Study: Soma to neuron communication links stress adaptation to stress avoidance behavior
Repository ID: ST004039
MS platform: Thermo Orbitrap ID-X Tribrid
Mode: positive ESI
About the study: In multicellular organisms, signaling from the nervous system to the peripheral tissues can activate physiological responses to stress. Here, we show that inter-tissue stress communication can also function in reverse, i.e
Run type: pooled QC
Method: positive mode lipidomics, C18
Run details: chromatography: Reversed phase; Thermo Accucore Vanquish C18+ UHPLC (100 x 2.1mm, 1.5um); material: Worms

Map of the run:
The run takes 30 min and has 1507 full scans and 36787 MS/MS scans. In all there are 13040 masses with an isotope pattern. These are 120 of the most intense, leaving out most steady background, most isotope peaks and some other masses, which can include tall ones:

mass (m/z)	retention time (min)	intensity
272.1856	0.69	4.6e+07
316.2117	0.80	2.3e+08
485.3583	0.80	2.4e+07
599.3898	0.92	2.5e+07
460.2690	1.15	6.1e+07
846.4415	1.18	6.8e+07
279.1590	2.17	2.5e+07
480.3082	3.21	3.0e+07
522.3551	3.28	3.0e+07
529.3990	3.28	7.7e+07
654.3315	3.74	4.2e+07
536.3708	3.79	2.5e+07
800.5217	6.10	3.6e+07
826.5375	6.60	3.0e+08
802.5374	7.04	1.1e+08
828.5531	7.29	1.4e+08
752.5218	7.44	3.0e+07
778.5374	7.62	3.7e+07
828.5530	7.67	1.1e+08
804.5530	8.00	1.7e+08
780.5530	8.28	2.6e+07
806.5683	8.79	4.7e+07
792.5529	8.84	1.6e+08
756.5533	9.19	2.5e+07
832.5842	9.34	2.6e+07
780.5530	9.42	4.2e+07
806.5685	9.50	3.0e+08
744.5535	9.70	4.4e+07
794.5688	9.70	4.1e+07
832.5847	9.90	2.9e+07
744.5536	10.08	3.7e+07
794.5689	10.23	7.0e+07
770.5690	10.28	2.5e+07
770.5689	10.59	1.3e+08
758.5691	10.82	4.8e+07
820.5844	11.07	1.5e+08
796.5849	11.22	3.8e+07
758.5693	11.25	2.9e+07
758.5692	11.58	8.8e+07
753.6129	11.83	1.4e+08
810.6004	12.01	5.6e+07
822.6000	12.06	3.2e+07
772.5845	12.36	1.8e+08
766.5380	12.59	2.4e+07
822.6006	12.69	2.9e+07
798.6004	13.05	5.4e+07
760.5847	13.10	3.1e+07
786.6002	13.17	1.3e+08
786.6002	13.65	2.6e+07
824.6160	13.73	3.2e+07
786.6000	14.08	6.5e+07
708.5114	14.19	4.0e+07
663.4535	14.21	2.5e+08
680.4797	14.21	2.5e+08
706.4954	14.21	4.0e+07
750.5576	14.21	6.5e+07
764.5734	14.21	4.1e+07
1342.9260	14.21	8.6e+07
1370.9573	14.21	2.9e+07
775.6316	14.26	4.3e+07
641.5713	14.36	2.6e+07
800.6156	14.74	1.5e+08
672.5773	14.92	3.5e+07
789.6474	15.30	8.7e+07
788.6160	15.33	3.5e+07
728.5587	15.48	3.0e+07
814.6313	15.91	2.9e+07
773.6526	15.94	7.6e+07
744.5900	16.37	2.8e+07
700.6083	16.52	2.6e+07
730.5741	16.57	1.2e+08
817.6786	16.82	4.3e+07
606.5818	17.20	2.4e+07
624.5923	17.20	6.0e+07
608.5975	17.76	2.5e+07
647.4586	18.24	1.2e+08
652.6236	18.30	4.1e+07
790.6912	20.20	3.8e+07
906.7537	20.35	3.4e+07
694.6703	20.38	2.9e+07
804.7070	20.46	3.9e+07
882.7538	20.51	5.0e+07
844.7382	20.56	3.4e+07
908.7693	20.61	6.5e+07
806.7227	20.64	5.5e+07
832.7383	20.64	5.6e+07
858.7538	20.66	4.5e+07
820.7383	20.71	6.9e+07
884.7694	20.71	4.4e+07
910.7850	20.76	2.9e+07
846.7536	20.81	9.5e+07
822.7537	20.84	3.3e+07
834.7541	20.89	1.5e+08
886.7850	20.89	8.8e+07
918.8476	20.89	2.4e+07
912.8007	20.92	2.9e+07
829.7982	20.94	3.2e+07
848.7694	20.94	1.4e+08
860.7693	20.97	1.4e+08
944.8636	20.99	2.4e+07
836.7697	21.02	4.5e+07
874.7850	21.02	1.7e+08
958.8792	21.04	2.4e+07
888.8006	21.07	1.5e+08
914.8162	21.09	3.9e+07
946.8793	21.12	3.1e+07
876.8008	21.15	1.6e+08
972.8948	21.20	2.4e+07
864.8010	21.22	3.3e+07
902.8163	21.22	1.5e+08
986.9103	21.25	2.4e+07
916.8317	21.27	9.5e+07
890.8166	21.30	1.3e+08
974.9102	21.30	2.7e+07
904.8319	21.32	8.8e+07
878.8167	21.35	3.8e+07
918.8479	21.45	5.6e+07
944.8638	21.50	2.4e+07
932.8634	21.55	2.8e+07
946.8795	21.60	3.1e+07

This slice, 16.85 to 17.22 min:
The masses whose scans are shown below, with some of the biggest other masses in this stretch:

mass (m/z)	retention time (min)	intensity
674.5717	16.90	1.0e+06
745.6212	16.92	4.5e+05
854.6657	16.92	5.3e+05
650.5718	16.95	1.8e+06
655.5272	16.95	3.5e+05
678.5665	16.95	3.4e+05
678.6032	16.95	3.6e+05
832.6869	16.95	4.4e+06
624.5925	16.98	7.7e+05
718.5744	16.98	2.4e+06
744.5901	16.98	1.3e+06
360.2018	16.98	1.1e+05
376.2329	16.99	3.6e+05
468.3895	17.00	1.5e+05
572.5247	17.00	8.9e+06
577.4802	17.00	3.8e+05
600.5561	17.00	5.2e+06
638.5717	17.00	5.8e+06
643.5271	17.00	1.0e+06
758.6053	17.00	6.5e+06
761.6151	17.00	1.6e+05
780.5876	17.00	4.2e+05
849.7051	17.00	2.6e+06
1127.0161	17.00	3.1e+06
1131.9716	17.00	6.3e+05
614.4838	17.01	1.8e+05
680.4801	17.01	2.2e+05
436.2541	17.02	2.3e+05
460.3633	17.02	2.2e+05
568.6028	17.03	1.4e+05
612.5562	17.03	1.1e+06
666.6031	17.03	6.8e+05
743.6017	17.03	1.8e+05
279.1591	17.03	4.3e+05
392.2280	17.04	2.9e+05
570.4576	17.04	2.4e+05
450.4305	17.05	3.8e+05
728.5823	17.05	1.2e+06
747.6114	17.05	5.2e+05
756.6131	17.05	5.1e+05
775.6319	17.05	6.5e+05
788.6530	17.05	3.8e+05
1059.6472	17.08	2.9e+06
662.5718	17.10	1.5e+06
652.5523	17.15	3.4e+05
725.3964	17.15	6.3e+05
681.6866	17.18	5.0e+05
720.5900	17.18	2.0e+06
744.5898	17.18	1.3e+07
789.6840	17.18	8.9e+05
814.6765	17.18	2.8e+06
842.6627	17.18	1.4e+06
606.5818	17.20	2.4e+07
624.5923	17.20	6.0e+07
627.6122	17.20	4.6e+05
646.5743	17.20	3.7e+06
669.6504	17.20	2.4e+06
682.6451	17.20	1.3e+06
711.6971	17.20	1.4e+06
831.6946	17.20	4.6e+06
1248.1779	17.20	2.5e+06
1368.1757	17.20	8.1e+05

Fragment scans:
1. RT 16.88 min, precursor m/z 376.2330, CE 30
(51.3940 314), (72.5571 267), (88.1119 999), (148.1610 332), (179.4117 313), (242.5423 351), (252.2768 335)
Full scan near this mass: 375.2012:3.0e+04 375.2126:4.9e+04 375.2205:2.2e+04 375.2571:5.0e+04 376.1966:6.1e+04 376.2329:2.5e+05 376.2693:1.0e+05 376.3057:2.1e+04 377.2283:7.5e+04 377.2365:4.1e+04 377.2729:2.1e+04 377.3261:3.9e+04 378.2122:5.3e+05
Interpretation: Tentative composition C18H34NO7+. A better scan would help confirm this. Some main peaks are unassigned, so the spectrum may be mixed.

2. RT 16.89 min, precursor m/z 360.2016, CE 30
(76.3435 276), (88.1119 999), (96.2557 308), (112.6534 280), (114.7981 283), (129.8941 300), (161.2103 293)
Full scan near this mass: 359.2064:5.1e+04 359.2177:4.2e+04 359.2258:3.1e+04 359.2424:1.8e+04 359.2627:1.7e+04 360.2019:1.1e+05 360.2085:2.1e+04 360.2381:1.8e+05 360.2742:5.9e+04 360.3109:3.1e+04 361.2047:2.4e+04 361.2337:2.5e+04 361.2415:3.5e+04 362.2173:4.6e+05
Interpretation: Tentative composition C17H30NO7+. This ion alone may not settle the call. Some main peaks are unassigned, so the spectrum may be mixed. The spectrum may be mixed.

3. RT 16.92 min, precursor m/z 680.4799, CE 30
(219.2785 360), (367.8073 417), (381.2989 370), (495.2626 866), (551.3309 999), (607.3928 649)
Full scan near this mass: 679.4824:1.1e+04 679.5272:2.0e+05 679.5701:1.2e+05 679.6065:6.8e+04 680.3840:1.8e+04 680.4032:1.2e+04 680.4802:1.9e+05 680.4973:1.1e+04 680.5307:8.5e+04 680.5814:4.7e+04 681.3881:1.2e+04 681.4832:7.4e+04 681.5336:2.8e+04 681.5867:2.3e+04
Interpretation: Tentative composition C42H67NO4P+. A better scan would help confirm this.

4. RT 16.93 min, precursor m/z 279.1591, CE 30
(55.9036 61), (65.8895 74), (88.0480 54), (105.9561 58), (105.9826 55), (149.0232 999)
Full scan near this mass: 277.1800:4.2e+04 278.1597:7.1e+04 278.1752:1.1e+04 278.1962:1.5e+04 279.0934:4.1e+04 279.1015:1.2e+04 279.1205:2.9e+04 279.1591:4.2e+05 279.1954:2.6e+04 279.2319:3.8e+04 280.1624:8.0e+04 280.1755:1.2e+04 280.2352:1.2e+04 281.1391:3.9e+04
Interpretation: Ion formula C16H23O4+; adduct and structure open. (p = 0.95). Class: Benzene and substituted derivatives.
Peak formulas, by exact mass: 149.0232 C8H5O3+
Candidates for C16H22O4 [M+H]+, with the chance of each: Dibutyl phthalate, CCCCOC(=O)c1ccccc1C(=O)OCCCC, p=15%; Diisobutyl phthalate, CC(C)COC(=O)c1ccccc1C(=O)OCC(C)C, p=6%; Octyl hydrogen phthalate, CCCCCCCCOC(=O)c1ccccc1C(=O)O, p=6%; other, p=73%

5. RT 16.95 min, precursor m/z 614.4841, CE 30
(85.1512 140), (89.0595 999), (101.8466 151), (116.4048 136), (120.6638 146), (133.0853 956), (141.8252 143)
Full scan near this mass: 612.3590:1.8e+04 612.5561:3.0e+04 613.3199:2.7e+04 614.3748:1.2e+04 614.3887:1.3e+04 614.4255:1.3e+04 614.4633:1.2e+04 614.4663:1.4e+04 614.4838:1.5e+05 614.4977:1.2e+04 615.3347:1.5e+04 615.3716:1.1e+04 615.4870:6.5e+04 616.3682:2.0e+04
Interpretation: C31H68NO10+; most likely C31H64O10 as [M+NH4]+. No structure assigned. (p = 0.72).
Peak formulas, by exact mass: 133.0853 C6H13O3+; 89.0595 C4H9O2+
Candidates for C31H64O10 [M+NH4]+, with the chance of each: CCCCCCCCCCCCCOCCOCCOCCOCCOCCOCCOCCOCCOCCO, p=18%; other, p=82%

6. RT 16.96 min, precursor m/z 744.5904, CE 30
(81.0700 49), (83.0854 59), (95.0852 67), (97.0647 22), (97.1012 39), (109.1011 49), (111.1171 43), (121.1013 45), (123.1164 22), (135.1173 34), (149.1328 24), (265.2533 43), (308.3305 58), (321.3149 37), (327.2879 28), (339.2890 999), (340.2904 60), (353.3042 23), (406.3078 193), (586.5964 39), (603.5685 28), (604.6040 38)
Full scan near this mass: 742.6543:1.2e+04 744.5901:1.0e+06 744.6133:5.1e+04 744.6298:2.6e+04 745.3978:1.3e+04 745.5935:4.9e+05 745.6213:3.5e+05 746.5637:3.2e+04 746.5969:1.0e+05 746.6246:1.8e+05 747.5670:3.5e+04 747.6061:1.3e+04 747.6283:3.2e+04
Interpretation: C42H83NO7P+; most likely C42H82NO7P as [M+H]+. No structure assigned. (p = 0.99). Class: Glycerophospholipids.
Peak formulas, by exact mass: 406.3078 C21H45NO4P+; 339.2890 C21H39O3+; 308.3305 C21H42N+; 121.1013 C9H13+; 111.1171 C8H15+; 109.1011 C8H13+; 95.0852 C7H11+; 83.0854 C6H11+; 81.0700 C6H9+

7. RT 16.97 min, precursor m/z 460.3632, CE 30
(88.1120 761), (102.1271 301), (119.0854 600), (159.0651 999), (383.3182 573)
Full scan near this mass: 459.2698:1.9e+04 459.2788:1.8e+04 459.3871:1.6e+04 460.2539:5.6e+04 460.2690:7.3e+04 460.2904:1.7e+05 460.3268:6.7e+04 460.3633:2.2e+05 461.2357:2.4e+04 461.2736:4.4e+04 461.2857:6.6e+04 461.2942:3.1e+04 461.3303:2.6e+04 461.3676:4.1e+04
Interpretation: Ion formula C25H50NO6+; adduct and structure open. (p = 0.96).
Peak formulas, by exact mass: 159.0651 C7H11O4+; 119.0854 C9H11+

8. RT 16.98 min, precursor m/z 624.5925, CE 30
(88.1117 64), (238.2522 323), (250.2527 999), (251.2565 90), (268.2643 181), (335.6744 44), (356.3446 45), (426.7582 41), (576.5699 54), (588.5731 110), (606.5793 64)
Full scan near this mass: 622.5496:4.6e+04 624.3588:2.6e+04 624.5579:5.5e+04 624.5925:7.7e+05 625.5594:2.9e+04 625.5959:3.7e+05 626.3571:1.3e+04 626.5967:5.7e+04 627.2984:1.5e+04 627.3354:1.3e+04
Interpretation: C39H78NO4+; most likely C39H77NO4 as [M+H]+. No structure assigned. (p = 0.99).
Peak formulas, by exact mass: 606.5793 C39H76NO3+ (H2O lost); 576.5699 C38H74NO2+ (CH4O2 lost); 250.2527 C17H32N+; 238.2522 C16H32N+; 88.1117 C5H14N+

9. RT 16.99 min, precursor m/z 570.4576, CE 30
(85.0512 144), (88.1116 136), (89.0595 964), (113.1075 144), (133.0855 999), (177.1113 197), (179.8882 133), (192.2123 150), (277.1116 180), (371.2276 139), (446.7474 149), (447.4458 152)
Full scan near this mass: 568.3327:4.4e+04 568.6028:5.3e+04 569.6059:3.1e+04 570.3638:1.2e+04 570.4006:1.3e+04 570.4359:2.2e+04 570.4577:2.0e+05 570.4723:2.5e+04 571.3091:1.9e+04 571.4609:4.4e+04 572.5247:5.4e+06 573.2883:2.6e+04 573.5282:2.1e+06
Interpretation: C29H64NO9+; most likely C29H60O9 as [M+NH4]+. No structure assigned. (p = 0.91). Class: Organooxygen compounds.
Peak formulas, by exact mass: 371.2276 C16H35O9+; 177.1113 C8H17O4+; 133.0855 C6H13O3+; 89.0595 C4H9O2+
Candidates for C29H60O9 [M+NH4]+, with the chance of each: CCCCCCCCCCCC(C)OCCOCCOCCOCCOCCOCCOCCOCCO, p=26%; CCCCCCCCCCCCCOCCOCCOCCOCCOCCOCCOCCOCCO, p=14%; CCCCCCCCCCC(CC)OCCOCCOCCOCCOCCOCCOCCOCCO (in silico), p=4%; CCCCCCC(CCCCCC)OCCOCCOCCOCCOCCOCCOCCOCCO (in silico), p=3%; other, p=53%

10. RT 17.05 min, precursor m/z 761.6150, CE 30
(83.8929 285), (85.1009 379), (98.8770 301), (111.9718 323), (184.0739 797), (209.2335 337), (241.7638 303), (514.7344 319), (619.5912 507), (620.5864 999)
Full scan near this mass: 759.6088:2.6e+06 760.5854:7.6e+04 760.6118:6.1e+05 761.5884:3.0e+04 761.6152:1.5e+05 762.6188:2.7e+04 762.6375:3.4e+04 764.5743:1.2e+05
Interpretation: Tentative composition C42H86N2O7P+.
Peak formulas, by exact mass: 184.0739 C5H15NO4P+; 85.1009 C6H13+

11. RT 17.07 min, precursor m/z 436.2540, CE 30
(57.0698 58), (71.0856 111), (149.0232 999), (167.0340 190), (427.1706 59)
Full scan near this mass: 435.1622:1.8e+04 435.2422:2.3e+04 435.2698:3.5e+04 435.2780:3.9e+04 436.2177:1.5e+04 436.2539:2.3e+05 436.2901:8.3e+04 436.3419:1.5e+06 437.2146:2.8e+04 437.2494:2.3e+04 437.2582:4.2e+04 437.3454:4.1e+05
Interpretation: Fragments with one fitting formula: 71.0856 C5H11+, 57.0698 C4H9+. Formula: undetermined. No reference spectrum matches. The spectrum may be mixed.

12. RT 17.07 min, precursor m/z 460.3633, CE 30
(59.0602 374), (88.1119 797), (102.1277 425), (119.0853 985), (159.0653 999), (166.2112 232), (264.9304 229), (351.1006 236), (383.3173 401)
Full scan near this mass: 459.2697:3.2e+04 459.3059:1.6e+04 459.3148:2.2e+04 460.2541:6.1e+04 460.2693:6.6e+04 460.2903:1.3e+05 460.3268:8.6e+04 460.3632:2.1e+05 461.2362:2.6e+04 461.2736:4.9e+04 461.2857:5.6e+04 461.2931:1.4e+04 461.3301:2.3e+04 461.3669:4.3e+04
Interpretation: Tentative composition C25H50NO6+. (p = 0.80) The spectrum may be mixed.
Peak formulas, by exact mass: 159.0653 C7H11O4+; 119.0853 C9H11+

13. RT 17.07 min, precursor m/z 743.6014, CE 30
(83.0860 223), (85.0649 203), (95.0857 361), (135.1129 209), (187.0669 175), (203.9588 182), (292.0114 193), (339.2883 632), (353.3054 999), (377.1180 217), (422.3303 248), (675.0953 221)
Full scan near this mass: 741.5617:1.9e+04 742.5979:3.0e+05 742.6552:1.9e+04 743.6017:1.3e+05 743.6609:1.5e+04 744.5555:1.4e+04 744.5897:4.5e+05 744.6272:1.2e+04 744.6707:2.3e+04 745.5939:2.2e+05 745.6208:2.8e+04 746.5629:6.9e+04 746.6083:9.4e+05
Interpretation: Ion formula C46H80NO6+; adduct and structure open. What was isolated is the M+1 isotope of that ion.

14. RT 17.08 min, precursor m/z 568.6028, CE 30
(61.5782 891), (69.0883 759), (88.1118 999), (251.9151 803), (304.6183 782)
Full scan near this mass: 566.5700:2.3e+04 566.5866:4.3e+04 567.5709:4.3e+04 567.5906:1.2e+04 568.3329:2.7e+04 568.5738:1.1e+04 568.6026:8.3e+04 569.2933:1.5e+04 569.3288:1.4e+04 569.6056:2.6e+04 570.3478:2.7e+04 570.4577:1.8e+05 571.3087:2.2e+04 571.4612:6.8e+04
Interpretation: Tentative composition C37H78NO2+. Some main peaks are unassigned, so the spectrum may be mixed.

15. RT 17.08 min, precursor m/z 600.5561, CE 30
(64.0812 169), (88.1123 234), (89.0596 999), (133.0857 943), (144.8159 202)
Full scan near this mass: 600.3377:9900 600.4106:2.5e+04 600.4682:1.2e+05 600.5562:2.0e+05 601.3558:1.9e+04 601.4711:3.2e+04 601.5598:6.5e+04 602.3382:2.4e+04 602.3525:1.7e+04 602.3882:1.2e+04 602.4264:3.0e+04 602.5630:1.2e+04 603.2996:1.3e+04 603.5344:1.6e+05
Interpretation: Tentative composition C36H74NO5+. (p = 0.63)

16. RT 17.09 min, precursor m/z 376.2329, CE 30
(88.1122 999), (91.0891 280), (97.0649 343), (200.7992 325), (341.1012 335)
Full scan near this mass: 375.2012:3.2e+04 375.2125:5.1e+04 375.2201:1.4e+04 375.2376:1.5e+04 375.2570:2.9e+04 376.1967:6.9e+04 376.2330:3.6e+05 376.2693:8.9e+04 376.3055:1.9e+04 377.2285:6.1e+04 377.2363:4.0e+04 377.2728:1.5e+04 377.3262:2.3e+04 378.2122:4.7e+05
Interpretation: Tentative composition C18H34NO7+. A better scan would help confirm this. (p = 0.83).
Peak formulas, by exact mass: 97.0649 C6H9O+; 88.1122 C5H14N+

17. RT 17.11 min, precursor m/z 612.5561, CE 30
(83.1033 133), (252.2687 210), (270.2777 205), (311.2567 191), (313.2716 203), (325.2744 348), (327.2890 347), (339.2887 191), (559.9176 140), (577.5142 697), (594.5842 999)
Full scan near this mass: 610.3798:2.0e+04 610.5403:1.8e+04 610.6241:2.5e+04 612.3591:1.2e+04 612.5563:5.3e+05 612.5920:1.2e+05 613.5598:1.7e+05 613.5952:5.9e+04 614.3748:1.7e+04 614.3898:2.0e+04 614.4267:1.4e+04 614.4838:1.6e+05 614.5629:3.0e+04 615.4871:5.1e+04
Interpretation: Ion formula C37H74NO5+; adduct and structure open.

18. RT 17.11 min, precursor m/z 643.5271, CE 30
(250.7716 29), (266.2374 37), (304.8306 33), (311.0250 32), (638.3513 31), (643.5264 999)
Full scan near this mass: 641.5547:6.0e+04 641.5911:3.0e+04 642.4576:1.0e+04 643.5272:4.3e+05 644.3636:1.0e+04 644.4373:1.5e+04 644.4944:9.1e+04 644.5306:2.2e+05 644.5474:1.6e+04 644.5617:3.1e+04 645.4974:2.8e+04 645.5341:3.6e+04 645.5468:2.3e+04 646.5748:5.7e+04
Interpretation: Tentative composition C39H72NaO5+. A better scan would help confirm this.

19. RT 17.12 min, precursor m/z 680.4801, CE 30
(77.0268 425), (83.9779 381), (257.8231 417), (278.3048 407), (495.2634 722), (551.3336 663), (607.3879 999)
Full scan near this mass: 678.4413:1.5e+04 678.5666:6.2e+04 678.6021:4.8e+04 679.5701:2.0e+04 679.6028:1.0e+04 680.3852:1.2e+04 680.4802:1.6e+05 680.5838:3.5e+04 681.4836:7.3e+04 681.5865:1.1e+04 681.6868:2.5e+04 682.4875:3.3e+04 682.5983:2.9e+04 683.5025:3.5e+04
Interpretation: Tentative composition C42H67NO4P+. A better scan would help confirm this.

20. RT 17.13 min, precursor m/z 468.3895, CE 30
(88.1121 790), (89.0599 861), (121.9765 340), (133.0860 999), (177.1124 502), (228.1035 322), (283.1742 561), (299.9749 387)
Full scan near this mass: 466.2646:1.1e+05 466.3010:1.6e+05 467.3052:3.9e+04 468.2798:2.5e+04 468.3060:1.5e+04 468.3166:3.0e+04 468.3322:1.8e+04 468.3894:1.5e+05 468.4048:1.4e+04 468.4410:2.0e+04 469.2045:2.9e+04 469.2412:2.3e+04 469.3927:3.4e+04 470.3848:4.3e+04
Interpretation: Tentative composition C24H54NO7+. (p = 0.77). Class: Organooxygen compounds.
Peak formulas, by exact mass: 283.1742 C12H27O7+

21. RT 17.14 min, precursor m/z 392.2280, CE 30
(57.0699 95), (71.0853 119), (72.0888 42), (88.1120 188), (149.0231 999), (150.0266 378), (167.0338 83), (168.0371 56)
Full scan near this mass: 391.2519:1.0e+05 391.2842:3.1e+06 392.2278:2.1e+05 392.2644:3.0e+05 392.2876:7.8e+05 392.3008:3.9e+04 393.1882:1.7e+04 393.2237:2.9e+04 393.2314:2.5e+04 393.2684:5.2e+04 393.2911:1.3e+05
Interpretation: Tentative composition C18H34NO8+. This ion alone may not settle the call. (p = 0.65) The spectrum may be mixed.
Peak formulas, by exact mass: 167.0338 C8H7O4+; 149.0231 C8H5O3+; 88.1120 C5H14N+; 71.0853 C5H11+; 57.0699 C4H9+

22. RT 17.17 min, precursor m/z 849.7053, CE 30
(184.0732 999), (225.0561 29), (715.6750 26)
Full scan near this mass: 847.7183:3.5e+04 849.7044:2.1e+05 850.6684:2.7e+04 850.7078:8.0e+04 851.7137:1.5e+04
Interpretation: Probably PC 39:0, C47H94NO8P, as [M+NH4]+. (p = 0.72).
Peak formulas, by exact mass: 184.0732 C5H15NO4P+

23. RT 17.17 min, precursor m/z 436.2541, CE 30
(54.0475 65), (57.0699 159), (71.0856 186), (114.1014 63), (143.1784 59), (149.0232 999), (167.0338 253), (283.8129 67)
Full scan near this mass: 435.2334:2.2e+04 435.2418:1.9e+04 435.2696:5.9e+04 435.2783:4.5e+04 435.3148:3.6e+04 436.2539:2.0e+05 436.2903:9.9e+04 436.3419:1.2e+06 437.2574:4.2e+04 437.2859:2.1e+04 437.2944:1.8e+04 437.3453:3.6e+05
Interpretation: Fragments with one fitting formula: 71.0856 C5H11+, 57.0699 C4H9+. Formula: undetermined. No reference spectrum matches. The spectrum may be mixed.

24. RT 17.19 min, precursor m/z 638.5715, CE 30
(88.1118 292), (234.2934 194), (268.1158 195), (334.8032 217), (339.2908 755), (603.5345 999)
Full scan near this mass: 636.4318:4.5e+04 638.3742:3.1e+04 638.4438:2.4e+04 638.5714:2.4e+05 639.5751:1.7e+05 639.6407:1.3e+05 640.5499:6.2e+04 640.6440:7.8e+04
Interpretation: Tentative composition C39H76NO5+. (p = 0.75). Class: Glycerolipids.
Peak formulas, by exact mass: 603.5345 C39H71O4+ (H2O + NH3 lost); 339.2908 C24H37N+•

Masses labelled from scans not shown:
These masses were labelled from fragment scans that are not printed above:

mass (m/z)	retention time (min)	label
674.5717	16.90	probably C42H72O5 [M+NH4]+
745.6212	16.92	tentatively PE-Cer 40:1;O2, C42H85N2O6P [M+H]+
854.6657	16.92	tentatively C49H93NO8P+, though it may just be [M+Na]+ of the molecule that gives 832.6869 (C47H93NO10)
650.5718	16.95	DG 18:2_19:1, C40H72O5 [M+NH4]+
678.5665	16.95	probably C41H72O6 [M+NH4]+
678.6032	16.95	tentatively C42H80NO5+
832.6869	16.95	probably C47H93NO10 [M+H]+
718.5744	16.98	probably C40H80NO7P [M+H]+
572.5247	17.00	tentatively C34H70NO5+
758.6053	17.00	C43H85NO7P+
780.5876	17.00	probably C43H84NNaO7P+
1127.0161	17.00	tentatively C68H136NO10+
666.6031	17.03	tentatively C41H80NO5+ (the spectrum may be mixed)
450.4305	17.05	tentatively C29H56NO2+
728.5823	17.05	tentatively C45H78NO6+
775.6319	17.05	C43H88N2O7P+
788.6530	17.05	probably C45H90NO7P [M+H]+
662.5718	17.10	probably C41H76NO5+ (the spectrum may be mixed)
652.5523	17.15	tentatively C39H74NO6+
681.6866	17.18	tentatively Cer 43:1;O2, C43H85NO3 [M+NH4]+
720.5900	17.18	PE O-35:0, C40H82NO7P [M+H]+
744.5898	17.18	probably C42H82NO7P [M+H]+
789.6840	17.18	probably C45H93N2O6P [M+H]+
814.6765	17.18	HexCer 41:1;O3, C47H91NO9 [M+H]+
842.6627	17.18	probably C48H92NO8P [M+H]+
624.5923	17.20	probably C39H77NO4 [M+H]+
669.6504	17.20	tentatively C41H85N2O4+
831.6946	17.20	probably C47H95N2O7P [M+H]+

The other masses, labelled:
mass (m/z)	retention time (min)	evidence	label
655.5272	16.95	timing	probably [M+Na]+ of the molecule that gives 650.5718 (DG 18:2_19:1)
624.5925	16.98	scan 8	probably C39H77NO4 [M+H]+
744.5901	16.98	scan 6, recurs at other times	probably C42H82NO7P [M+H]+ (perhaps background, or a peak's tail)
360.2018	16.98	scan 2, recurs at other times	tentatively C17H30NO7+ (the spectrum may be mixed) (perhaps background, or a peak's tail)
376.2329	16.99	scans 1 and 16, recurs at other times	tentatively C18H34NO7+ (the spectrum may be mixed) (perhaps background, or a peak's tail)
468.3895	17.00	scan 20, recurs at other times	tentatively C24H54NO7+ (perhaps background, or a peak's tail)
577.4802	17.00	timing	probably [M+Na]+ of the molecule that gives 572.5247 (tentatively C34H66O5)
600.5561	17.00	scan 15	tentatively C36H74NO5+
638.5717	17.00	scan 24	tentatively C39H76NO5+
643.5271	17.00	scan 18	tentatively C39H72NaO5+
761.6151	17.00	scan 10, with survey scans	probably an isotope peak of 758.6053, and not the ion that its scan alone suggests
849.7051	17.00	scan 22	likely PC 39:0, C47H94NO8P [M+NH4]+
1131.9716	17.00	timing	probably [2M+Na]+ of the molecule that gives 572.5247 (tentatively C34H66O5)
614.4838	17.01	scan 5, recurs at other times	probably C31H64O10 [M+NH4]+ (perhaps background, or a peak's tail)
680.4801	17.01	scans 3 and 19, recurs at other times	tentatively C42H67NO4P+ (perhaps background, or a peak's tail)
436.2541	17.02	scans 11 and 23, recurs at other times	unassigned (perhaps background, or a peak's tail)
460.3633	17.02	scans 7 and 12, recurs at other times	C25H50NO6+ (perhaps background, or a peak's tail)
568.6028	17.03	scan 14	tentatively C37H78NO2+ (the spectrum may be mixed)
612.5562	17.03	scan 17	probably C37H74NO5+
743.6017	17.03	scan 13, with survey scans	probably an isotope peak of 742.5980
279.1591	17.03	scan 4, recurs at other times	C16H23O4+ (perhaps background, or a peak's tail)
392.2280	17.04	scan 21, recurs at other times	tentatively C18H34NO8+ (the spectrum may be mixed) (perhaps background, or a peak's tail)
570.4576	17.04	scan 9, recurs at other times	probably C29H60O9 [M+NH4]+ (perhaps background, or a peak's tail)
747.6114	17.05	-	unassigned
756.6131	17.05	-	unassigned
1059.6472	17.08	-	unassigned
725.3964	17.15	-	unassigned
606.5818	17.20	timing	probably [M+H-H2O]+ of the molecule that gives 624.5923 (C39H77NO4)
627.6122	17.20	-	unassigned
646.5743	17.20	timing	probably [M+Na]+ of the molecule that gives 624.5923 (C39H77NO4)
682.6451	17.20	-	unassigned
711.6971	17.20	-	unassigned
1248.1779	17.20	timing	probably [2M+H]+ of the molecule that gives 624.5923 (C39H77NO4)
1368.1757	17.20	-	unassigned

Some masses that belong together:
- At 16.95 min, 2 masses probably come from one molecule, DG 18:2_19:1 (C40H72O5): 650.5718 [M+NH4]+ and 655.5272 [M+Na]+.
- At 17.00 min, 3 masses probably come from one molecule, C34H66O5: 572.5247 [M+NH4]+, 577.4802 [M+Na]+ and 1131.9716 [2M+Na]+.
- At 17.20 min, 4 masses probably come from one molecule, C39H77NO4: 624.5923 [M+H]+, 646.5743 [M+Na]+, 606.5818 [M+H-H2O]+ and 1248.1779 [2M+H]+.